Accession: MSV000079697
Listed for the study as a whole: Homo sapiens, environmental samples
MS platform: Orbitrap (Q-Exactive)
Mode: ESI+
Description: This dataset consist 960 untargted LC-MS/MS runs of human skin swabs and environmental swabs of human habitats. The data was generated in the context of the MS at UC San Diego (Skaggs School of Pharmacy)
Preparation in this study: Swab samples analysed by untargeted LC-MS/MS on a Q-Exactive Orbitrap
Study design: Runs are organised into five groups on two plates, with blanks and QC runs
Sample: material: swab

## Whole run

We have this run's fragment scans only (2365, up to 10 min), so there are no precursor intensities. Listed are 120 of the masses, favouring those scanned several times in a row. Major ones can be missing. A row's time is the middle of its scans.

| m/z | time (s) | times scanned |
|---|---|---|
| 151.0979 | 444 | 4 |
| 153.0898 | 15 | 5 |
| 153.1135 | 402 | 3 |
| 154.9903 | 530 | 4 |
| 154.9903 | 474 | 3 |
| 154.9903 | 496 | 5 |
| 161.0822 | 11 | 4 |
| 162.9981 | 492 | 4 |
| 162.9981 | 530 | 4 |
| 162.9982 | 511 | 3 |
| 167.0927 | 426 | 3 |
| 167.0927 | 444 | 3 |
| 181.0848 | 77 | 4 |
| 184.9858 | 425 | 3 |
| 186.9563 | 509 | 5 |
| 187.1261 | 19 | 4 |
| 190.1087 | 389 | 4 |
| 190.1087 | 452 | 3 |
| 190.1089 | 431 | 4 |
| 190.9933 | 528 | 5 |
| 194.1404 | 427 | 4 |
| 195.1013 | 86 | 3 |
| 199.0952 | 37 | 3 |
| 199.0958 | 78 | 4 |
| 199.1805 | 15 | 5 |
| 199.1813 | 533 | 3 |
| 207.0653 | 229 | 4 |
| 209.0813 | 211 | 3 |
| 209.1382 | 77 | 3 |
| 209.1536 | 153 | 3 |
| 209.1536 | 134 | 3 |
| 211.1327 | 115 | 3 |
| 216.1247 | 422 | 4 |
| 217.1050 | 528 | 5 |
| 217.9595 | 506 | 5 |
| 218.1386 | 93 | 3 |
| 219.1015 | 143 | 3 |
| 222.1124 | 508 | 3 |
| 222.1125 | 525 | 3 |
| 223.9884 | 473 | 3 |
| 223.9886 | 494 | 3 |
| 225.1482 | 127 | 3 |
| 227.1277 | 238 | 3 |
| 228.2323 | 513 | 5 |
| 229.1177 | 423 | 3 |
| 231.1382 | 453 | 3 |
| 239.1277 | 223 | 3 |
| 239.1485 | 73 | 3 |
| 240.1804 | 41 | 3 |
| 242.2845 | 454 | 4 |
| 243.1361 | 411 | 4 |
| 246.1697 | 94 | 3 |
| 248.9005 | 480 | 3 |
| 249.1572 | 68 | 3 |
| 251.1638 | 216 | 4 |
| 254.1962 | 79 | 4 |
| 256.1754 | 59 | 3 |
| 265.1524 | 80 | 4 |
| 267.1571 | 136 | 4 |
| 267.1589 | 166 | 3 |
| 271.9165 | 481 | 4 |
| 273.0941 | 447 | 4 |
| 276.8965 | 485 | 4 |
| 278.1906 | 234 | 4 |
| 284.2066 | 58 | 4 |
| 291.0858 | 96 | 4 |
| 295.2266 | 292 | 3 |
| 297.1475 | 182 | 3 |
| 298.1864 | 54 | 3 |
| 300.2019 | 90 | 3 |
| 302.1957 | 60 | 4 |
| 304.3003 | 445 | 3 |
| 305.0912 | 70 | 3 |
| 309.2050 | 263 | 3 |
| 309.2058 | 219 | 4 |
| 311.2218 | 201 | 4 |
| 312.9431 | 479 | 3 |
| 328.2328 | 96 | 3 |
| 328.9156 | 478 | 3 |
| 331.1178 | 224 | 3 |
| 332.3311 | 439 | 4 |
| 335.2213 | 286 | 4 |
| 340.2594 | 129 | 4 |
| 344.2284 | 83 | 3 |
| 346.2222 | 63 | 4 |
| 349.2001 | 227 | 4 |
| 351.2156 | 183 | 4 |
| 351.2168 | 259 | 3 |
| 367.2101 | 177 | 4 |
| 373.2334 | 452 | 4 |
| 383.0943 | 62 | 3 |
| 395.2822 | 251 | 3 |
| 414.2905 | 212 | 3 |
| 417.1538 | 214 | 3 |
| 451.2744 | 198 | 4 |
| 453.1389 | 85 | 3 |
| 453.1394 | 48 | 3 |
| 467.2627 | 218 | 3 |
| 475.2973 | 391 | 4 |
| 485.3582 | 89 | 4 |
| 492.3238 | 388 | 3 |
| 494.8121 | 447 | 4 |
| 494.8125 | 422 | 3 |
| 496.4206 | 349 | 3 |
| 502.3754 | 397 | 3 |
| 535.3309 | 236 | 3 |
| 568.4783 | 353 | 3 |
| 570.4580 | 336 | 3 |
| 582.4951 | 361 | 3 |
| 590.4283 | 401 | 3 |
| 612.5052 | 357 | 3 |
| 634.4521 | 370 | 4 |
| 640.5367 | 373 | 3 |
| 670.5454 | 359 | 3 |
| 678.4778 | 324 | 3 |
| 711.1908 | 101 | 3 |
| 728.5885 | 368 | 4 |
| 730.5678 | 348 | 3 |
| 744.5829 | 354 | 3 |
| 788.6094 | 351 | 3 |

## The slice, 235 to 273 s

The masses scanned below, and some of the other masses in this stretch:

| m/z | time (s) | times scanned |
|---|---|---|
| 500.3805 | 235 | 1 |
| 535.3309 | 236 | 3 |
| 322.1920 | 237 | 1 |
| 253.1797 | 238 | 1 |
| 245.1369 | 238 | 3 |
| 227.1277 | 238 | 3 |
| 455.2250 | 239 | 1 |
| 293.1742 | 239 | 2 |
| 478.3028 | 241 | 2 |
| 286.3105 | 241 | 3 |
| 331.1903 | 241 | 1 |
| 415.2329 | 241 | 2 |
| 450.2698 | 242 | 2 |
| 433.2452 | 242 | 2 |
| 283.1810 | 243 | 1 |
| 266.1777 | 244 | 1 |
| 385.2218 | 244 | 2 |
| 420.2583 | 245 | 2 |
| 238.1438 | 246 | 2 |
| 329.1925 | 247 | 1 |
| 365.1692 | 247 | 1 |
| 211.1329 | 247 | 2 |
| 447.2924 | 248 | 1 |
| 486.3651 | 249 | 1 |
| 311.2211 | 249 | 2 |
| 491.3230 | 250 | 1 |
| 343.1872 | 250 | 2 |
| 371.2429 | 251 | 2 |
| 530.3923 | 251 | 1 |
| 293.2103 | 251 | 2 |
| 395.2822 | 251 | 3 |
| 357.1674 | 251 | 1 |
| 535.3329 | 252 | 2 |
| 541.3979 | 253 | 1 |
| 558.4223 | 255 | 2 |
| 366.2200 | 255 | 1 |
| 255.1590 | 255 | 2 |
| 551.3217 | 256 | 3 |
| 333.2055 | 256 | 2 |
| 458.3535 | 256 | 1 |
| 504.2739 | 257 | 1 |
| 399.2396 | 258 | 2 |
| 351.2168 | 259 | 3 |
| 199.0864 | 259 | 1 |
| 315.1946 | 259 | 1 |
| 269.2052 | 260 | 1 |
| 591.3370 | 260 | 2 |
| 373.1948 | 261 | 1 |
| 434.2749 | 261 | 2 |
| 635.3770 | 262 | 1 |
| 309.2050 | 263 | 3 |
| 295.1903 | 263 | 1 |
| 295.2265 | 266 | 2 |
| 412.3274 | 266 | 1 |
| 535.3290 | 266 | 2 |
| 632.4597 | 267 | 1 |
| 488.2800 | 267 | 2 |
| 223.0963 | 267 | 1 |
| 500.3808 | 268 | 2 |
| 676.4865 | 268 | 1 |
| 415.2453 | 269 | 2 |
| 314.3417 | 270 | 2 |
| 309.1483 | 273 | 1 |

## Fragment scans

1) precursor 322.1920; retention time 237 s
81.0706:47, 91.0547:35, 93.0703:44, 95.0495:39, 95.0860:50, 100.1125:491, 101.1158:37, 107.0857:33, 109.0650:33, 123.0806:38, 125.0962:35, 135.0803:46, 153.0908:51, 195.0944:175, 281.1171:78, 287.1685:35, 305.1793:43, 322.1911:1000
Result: By mass alone: 125.0962 C8H13O+, 123.0806 C8H11O+, 109.0650 C7H9O+, 107.0857 C8H11+, 100.1125 C6H14N+, 95.0860 C7H11+, 95.0495 C6H7O+, 93.0703 C7H9+, 91.0547 C7H7+, 81.0706 C6H9+.

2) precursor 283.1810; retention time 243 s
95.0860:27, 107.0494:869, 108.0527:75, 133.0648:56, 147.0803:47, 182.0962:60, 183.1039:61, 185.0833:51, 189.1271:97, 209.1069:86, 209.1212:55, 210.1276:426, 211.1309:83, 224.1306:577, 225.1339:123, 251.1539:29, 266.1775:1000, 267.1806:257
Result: Candidate ion formulas, none certain: C18H23N2O+ 0.82. If right, neutral C18H22N2O, [M+H]+. Assuming C18H23N2O+: fragment formulas: 210.1276 C15H16N+, 209.1069 C14H13N2+, 189.1271 C13H17O+, 182.0962 C13H12N+, 147.0803 C10H11O+, 133.0648 C9H9O+, 107.0494 C7H7O+.

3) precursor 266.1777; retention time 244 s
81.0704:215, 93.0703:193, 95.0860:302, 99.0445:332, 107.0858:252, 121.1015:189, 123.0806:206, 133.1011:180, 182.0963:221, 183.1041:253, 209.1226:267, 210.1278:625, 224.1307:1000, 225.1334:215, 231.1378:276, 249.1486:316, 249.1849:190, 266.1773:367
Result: Precursor loses C3H6 to 224.1307.

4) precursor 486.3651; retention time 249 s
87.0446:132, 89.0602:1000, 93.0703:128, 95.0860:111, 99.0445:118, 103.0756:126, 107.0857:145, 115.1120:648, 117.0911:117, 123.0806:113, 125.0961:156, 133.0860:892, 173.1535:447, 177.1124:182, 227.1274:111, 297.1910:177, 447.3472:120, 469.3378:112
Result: Precursor loses NH3 to 469.3378. By mass alone: 123.0806 C8H11O+, 115.1120 C7H15O+, 107.0857 C8H11+, 103.0756 C5H11O2+, 99.0445 C5H7O2+, 95.0860 C7H11+, 93.0703 C7H9+, 89.0602 C4H9O2+, 87.0446 C4H7O2+. Often a marker: 89.0602 (polyethylene glycol unit); isomers are possible.

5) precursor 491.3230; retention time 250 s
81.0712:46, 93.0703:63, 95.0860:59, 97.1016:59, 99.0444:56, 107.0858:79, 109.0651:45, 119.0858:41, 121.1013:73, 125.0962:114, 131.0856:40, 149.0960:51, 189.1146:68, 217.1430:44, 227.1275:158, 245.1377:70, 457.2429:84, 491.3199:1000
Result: By mass alone: 131.0856 C10H11+, 121.1013 C9H13+, 119.0858 C9H11+, 109.0651 C7H9O+, 107.0858 C8H11+, 99.0444 C5H7O2+, 97.1016 C7H13+, 95.0860 C7H11+, 93.0703 C7H9+.

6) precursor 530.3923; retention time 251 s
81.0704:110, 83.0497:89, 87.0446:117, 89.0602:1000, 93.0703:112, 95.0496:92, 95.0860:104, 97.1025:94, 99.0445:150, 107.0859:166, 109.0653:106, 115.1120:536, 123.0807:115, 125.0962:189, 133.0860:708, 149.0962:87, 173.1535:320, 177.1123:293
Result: C25H56NO10+; most likely C25H52O10 as [M+NH4]+. No structure assigned. (p = 0.73).
Peak assignments: 177.1123 C8H17O4+; 173.1535 C10H21O2+; 149.0962 C10H13O+; 133.0860 C6H13O3+; 125.0962 C8H13O+; 123.0807 C8H11O+; 115.1120 C7H15O+; 109.0653 C7H9O+; 107.0859 C8H11+; 99.0445 C5H7O2+; 95.0860 C7H11+; 95.0496 C6H7O+; 93.0703 C7H9+; 89.0602 C4H9O2+; 87.0446 C4H7O2+; 83.0497 C5H7O+; 81.0704 C6H9+

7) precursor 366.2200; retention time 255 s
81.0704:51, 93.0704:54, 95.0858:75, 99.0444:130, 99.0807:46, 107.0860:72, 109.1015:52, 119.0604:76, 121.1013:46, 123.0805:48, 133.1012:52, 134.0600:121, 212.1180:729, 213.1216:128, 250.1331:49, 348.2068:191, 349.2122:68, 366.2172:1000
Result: Tentative composition C22H28N3O2+. (p = 0.64).
Peak assignments: 366.2172 C22H28N3O2+ precursor; 348.2068 C22H26N3O+ loss of H2O; 250.1331 C16H16N3+; 212.1180 C13H14N3+; 134.0600 C8H8NO+; 133.1012 C10H13+; 123.0805 C8H11O+; 121.1013 C9H13+; 119.0604 C7H7N2+; 109.1015 C8H13+; 107.0860 C8H11+; 99.0807 C6H11O+; 99.0444 C5H7O2+; 95.0858 C7H11+; 93.0704 C7H9+; 81.0704 C6H9+

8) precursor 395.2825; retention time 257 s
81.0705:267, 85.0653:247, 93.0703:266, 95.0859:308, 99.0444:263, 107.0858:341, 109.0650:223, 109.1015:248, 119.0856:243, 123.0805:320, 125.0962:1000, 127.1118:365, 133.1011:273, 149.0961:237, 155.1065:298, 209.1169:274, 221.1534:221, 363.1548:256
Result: By mass alone: 133.1011 C10H13+, 119.0856 C9H11+, 109.1015 C8H13+, 109.0650 C7H9O+, 107.0858 C8H11+, 99.0444 C5H7O2+, 95.0859 C7H11+, 93.0703 C7H9+, 85.0653 C5H9O+, 81.0705 C6H9+. Candidate ion formulas, none certain: C20H43O5S+ 0.19.

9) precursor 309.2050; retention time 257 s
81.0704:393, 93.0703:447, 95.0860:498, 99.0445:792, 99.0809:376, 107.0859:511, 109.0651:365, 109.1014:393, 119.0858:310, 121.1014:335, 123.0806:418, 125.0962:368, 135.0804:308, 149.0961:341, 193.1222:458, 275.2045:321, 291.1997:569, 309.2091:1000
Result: By mass alone: 123.0806 C8H11O+, 121.1014 C9H13+, 119.0858 C9H11+, 109.1014 C8H13+, 109.0651 C7H9O+, 107.0859 C8H11+, 99.0809 C6H11O+, 99.0445 C5H7O2+, 95.0860 C7H11+, 93.0703 C7H9+, 81.0704 C6H9+.

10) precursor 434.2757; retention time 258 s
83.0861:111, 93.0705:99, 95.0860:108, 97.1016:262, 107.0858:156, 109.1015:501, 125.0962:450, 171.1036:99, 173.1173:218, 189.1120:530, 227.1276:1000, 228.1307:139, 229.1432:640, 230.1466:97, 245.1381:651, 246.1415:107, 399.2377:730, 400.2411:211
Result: C21H40NO8+; most likely C21H36O8 as [M+NH4]+. No structure assigned. (p = 0.99).
Peak assignments: 399.2377 C21H35O7+ loss of H2O + NH3; 245.1381 C12H21O5+; 229.1432 C12H21O4+; 227.1276 C12H19O4+; 189.1120 C9H17O4+; 173.1173 C9H17O3+; 125.0962 C8H13O+; 109.1015 C8H13+; 107.0858 C8H11+; 97.1016 C7H13+; 95.0860 C7H11+; 93.0705 C7H9+; 83.0861 C6H11+

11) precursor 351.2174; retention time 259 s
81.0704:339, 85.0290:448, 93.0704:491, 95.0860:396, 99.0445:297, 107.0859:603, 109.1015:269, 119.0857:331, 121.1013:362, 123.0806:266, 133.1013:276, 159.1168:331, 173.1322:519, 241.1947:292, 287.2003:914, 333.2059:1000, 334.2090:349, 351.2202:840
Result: Candidate ion formulas, none certain: C20H31O5+ 0.77. Assuming C20H31O5+: fragment formulas: 333.2059 C20H29O4+, 287.2003 C19H27O2+, 241.1947 C18H25+, 173.1322 C13H17+, 159.1168 C12H15+, 133.1013 C10H13+, 123.0806 C8H11O+, 121.1013 C9H13+, 119.0857 C9H11+, 109.1015 C8H13+, 107.0859 C8H11+, 99.0445 C5H7O2+, 95.0860 C7H11+, 93.0704 C7H9+, 85.0290 C4H5O2+, 81.0704 C6H9+. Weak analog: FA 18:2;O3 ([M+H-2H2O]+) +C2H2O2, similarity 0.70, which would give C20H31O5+.

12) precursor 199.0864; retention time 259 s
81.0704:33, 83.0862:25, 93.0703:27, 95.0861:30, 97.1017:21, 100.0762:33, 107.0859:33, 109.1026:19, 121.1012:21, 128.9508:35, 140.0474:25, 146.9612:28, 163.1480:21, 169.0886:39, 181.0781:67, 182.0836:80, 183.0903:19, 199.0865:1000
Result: C12H11N2O+; most likely C12H10N2O as [M+H]+. No structure assigned.

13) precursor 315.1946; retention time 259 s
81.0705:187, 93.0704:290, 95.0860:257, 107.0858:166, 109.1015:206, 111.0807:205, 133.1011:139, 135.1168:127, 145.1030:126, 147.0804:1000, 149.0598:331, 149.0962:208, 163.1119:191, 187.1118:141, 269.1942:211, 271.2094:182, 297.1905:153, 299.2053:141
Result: Tentative composition C20H27O3+. (p = 0.81).
Ranked candidates for C20H26O3 [M+H]+: 0.08 CC(C)c1ccc2c(c1)C(=O)CC1C(C)(C(=O)O)CCCC21C; 0.03 CC(C)c1ccc2c(c1)C(=O)CC1C(C)(OC=O)CCCC21C; 0.89 other
Peak assignments: 187.1118 C13H15O+; 163.1119 C11H15O+; 149.0962 C10H13O+; 149.0598 C9H9O2+; 147.0804 C10H11O+; 135.1168 C10H15+; 133.1011 C10H13+; 111.0807 C7H11O+; 109.1015 C8H13+; 107.0858 C8H11+; 95.0860 C7H11+; 93.0704 C7H9+; 81.0705 C6H9+

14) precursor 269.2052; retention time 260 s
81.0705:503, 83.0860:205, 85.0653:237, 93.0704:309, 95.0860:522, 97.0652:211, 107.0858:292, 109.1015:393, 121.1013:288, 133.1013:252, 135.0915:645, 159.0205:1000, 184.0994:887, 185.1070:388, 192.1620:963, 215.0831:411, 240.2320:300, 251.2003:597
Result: By mass alone: 121.1013 C9H13+, 109.1015 C8H13+, 107.0858 C8H11+, 95.0860 C7H11+, 93.0704 C7H9+, 83.0860 C6H11+, 81.0705 C6H9+.

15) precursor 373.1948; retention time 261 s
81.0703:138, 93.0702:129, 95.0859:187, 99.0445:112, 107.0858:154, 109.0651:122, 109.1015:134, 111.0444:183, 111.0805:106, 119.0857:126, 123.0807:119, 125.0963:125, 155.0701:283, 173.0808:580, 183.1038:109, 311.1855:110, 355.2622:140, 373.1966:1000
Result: By mass alone: 125.0963 C8H13O+, 123.0807 C8H11O+, 119.0857 C9H11+, 111.0444 C6H7O2+, 109.1015 C8H13+, 109.0651 C7H9O+, 107.0858 C8H11+, 99.0445 C5H7O2+, 95.0859 C7H11+, 93.0702 C7H9+, 81.0703 C6H9+.

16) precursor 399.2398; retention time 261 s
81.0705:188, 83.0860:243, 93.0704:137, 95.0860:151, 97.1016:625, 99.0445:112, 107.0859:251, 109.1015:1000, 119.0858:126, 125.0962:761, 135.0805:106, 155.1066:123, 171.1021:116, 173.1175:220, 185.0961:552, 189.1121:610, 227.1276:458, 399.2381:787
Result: C21H35O7+; most likely C21H34O7 as [M+H]+. No structure assigned. (p = 0.72).
Peak assignments: 399.2381 C21H35O7+ precursor; 227.1276 C12H19O4+; 189.1121 C9H17O4+; 185.0961 C13H13O+; 173.1175 C9H17O3+; 171.1021 C9H15O3+; 155.1066 C9H15O2+; 135.0805 C9H11O+; 125.0962 C8H13O+; 119.0858 C9H11+; 109.1015 C8H13+; 107.0859 C8H11+; 99.0445 C5H7O2+; 97.1016 C7H13+; 95.0860 C7H11+; 93.0704 C7H9+; 83.0860 C6H11+; 81.0705 C6H9+

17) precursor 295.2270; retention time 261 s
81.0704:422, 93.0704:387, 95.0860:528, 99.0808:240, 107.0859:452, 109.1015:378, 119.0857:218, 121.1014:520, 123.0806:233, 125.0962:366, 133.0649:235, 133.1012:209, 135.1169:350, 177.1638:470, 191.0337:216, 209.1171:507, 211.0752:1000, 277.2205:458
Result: C18H31O3+; most likely C18H30O3 as [M+H]+. No structure assigned. (p = 0.96).
Peak assignments: 209.1171 C12H17O3+ loss of C6H14; 177.1638 C13H21+; 135.1169 C10H15+; 133.1012 C10H13+; 133.0649 C9H9O+; 125.0962 C8H13O+; 123.0806 C8H11O+; 121.1014 C9H13+; 119.0857 C9H11+; 109.1015 C8H13+; 107.0859 C8H11+; 99.0808 C6H11O+; 95.0860 C7H11+; 93.0704 C7H9+; 81.0704 C6H9+

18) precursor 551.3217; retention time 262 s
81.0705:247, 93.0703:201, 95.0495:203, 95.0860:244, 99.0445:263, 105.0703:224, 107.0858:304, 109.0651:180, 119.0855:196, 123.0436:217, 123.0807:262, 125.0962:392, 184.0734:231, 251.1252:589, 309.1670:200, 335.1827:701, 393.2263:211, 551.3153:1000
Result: By mass alone: 125.0962 C8H13O+, 123.0807 C8H11O+, 119.0855 C9H11+, 109.0651 C7H9O+, 107.0858 C8H11+, 105.0703 C8H9+, 99.0445 C5H7O2+, 95.0860 C7H11+, 95.0495 C6H7O+, 93.0703 C7H9+, 81.0705 C6H9+.

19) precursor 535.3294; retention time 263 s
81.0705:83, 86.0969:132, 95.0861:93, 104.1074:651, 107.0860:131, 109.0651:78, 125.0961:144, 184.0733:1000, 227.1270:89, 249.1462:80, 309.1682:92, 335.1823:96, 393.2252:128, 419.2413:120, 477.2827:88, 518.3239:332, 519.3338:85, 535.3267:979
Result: By mass alone: 109.0651 C7H9O+, 107.0860 C8H11+, 104.1074 C5H14NO+, 95.0861 C7H11+, 86.0969 C5H12N+, 81.0705 C6H9+. Often a marker: 104.1074 (choline); isomers are possible.

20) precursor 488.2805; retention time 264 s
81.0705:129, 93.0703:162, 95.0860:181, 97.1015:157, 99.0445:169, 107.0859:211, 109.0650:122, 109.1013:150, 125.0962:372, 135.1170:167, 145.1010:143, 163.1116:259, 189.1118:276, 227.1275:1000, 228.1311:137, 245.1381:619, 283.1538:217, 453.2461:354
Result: Precursor loses H2O + NH3 to 453.2461. By mass alone: 145.1010 C11H13+, 135.1170 C10H15+, 109.1013 C8H13+, 109.0650 C7H9O+, 107.0859 C8H11+, 99.0445 C5H7O2+, 97.1015 C7H13+, 95.0860 C7H11+, 93.0703 C7H9+, 81.0705 C6H9+.

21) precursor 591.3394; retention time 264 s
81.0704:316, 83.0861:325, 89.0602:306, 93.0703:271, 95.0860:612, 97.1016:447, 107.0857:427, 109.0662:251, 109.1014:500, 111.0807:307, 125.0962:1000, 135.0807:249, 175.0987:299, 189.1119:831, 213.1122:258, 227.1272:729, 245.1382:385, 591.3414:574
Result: By mass alone: 135.0807 C9H11O+, 111.0807 C7H11O+, 109.1014 C8H13+, 107.0857 C8H11+, 97.1016 C7H13+, 95.0860 C7H11+, 93.0703 C7H9+, 89.0602 C4H9O2+, 83.0861 C6H11+, 81.0704 C6H9+. Often a marker: 89.0602 (polyethylene glycol unit); isomers are possible. Candidate ion formulas, none certain: C29H51O12+ 0.19.

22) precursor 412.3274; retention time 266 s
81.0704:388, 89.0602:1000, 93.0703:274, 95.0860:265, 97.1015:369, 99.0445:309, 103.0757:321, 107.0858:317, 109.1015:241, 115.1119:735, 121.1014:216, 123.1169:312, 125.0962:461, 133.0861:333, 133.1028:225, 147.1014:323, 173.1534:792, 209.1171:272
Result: By mass alone: 133.0861 C6H13O3+, 123.1169 C9H15+, 121.1014 C9H13+, 115.1119 C7H15O+, 109.1015 C8H13+, 107.0858 C8H11+, 103.0757 C5H11O2+, 99.0445 C5H7O2+, 97.1015 C7H13+, 95.0860 C7H11+, 93.0703 C7H9+, 89.0602 C4H9O2+, 81.0704 C6H9+. Often a marker: 133.0861 (polyethylene glycol unit), 89.0602 (polyethylene glycol unit); isomers are possible.

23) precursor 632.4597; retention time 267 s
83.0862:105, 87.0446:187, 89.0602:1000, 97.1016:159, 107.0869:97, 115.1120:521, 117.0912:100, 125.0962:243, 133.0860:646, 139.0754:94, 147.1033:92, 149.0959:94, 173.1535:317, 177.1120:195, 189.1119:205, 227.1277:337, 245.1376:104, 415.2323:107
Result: C30H66NO12+; most likely C30H62O12 as [M+NH4]+. No structure assigned. A better scan would help confirm this. (p = 0.85).
Peak assignments: 245.1376 C12H21O5+; 227.1277 C12H19O4+; 189.1119 C9H17O4+; 177.1120 C8H17O4+; 173.1535 C10H21O2+; 149.0959 C10H13O+; 139.0754 C8H11O2+; 133.0860 C6H13O3+; 125.0962 C8H13O+; 117.0912 C6H13O2+; 115.1120 C7H15O+; 97.1016 C7H13+; 89.0602 C4H9O2+; 87.0446 C4H7O2+; 83.0862 C6H11+

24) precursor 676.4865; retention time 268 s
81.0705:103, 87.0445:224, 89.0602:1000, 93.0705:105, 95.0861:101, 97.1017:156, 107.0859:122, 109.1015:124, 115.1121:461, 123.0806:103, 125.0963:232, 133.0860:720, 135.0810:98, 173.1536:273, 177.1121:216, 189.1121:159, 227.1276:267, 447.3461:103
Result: C32H70NO13+; most likely C32H66O13 as [M+NH4]+. No structure assigned. A better scan would help confirm this. (p = 0.85).
Peak assignments: 227.1276 C12H19O4+; 189.1121 C9H17O4+; 177.1121 C8H17O4+; 173.1536 C10H21O2+; 135.0810 C9H11O+; 133.0860 C6H13O3+; 125.0963 C8H13O+; 123.0806 C8H11O+; 115.1121 C7H15O+; 109.1015 C8H13+; 107.0859 C8H11+; 97.1017 C7H13+; 95.0861 C7H11+; 93.0705 C7H9+; 89.0602 C4H9O2+; 87.0445 C4H7O2+; 81.0705 C6H9+

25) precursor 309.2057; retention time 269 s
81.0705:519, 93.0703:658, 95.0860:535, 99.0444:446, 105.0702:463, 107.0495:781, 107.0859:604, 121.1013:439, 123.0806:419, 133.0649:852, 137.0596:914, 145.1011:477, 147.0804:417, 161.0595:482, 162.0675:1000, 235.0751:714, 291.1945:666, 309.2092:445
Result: Ion formula C18H29O4+; adduct and structure open. A better scan would help confirm this. (p = 0.97).
Peak assignments: 309.2092 C18H29O4+ precursor; 291.1945 C18H27O3+ loss of H2O; 162.0675 C10H10O2+•; 161.0595 C10H9O2+; 147.0804 C10H11O+; 145.1011 C11H13+; 137.0596 C8H9O2+; 133.0649 C9H9O+; 123.0806 C8H11O+; 121.1013 C9H13+; 107.0859 C8H11+; 107.0495 C7H7O+; 105.0702 C8H9+; 99.0444 C5H7O2+; 95.0860 C7H11+; 93.0703 C7H9+; 81.0705 C6H9+

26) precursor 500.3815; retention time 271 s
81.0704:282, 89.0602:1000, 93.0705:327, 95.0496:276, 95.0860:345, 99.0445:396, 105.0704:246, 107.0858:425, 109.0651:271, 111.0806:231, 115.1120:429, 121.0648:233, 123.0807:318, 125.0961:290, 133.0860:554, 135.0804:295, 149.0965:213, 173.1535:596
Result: C24H54NO9+; most likely C24H50O9 as [M+NH4]+. No structure assigned. A better scan would help confirm this. (p = 0.81).
Peak assignments: 173.1535 C10H21O2+; 149.0965 C10H13O+; 135.0804 C9H11O+; 133.0860 C6H13O3+; 125.0961 C8H13O+; 123.0807 C8H11O+; 121.0648 C8H9O+; 115.1120 C7H15O+; 111.0806 C7H11O+; 109.0651 C7H9O+; 107.0858 C8H11+; 105.0704 C8H9+; 99.0445 C5H7O2+; 95.0860 C7H11+; 95.0496 C6H7O+; 93.0705 C7H9+; 89.0602 C4H9O2+; 81.0704 C6H9+

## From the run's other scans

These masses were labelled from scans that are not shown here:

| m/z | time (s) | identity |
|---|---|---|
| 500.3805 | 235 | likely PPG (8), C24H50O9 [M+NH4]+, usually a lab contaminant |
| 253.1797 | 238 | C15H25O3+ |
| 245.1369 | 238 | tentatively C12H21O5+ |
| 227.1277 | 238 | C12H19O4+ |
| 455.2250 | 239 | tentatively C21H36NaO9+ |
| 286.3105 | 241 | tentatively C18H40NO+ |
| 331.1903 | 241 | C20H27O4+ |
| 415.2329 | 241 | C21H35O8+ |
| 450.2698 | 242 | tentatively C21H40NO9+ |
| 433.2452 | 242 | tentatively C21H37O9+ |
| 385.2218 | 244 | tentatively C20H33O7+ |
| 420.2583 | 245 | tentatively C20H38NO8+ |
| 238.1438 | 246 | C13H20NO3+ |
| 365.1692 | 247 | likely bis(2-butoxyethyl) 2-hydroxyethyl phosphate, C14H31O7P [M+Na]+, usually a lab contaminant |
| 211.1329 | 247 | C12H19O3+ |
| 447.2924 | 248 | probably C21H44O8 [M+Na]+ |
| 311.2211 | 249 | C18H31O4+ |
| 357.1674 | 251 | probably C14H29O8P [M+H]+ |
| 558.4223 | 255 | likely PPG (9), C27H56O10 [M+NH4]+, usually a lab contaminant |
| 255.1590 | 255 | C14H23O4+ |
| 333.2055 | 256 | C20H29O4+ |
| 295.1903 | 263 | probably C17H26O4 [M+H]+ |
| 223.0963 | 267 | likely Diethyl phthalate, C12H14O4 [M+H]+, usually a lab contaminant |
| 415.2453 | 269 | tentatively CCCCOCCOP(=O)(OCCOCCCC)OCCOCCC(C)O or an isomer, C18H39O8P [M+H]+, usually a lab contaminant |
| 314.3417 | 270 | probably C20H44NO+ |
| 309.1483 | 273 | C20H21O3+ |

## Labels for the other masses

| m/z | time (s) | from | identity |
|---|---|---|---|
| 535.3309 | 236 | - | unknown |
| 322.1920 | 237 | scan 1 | unknown |
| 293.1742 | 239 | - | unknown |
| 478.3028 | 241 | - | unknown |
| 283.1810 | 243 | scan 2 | unknown |
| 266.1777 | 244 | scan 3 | unknown |
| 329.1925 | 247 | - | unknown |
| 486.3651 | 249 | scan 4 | unknown |
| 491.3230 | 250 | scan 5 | unknown |
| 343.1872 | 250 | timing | probably [M+H]+ of the molecule that gives 365.1692 (likely bis(2-butoxyethyl) 2-hydroxyethyl phosphate), usually a lab contaminant |
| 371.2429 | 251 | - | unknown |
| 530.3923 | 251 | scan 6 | probably C25H52O10 [M+NH4]+ |
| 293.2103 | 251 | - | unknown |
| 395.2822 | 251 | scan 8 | unknown |
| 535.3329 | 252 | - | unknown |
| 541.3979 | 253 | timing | probably [M+H]+ of the molecule that gives 558.4223 (likely PPG (9)), usually a lab contaminant |
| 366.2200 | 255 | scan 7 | tentatively C22H28N3O2+ |
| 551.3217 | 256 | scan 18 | unknown |
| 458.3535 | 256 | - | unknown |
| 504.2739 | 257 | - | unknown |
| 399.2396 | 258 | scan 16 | probably C21H34O7 [M+H]+ |
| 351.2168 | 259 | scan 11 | unknown |
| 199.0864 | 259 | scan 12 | probably C12H10N2O [M+H]+ |
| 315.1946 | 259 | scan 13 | tentatively C20H27O3+ |
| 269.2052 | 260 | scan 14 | unknown |
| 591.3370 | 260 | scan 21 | unknown |
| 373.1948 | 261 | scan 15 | unknown |
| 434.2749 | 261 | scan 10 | probably C21H36O8 [M+NH4]+ |
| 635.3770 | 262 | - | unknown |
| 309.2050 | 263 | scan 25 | probably C18H29O4+ |
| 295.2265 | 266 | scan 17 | probably C18H30O3 [M+H]+ |
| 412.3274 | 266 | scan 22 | unknown |
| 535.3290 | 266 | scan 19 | unknown |
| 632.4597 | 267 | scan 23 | probably C30H62O12 [M+NH4]+ |
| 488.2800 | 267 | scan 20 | unknown |
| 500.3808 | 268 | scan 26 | probably C24H50O9 [M+NH4]+ |
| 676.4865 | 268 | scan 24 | probably C32H66O13 [M+NH4]+ |

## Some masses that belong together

- At 247 s, 2 masses probably come from one molecule, likely bis(2-butoxyethyl) 2-hydroxyethyl phosphate (C14H31O7P), usually a lab contaminant: 365.1692 [M+Na]+ and 343.1872 [M+H]+.
- At 255 s, 2 masses probably come from one molecule, likely PPG (9) (C27H56O10), usually a lab contaminant: 558.4223 [M+NH4]+ and 541.3979 [M+H]+.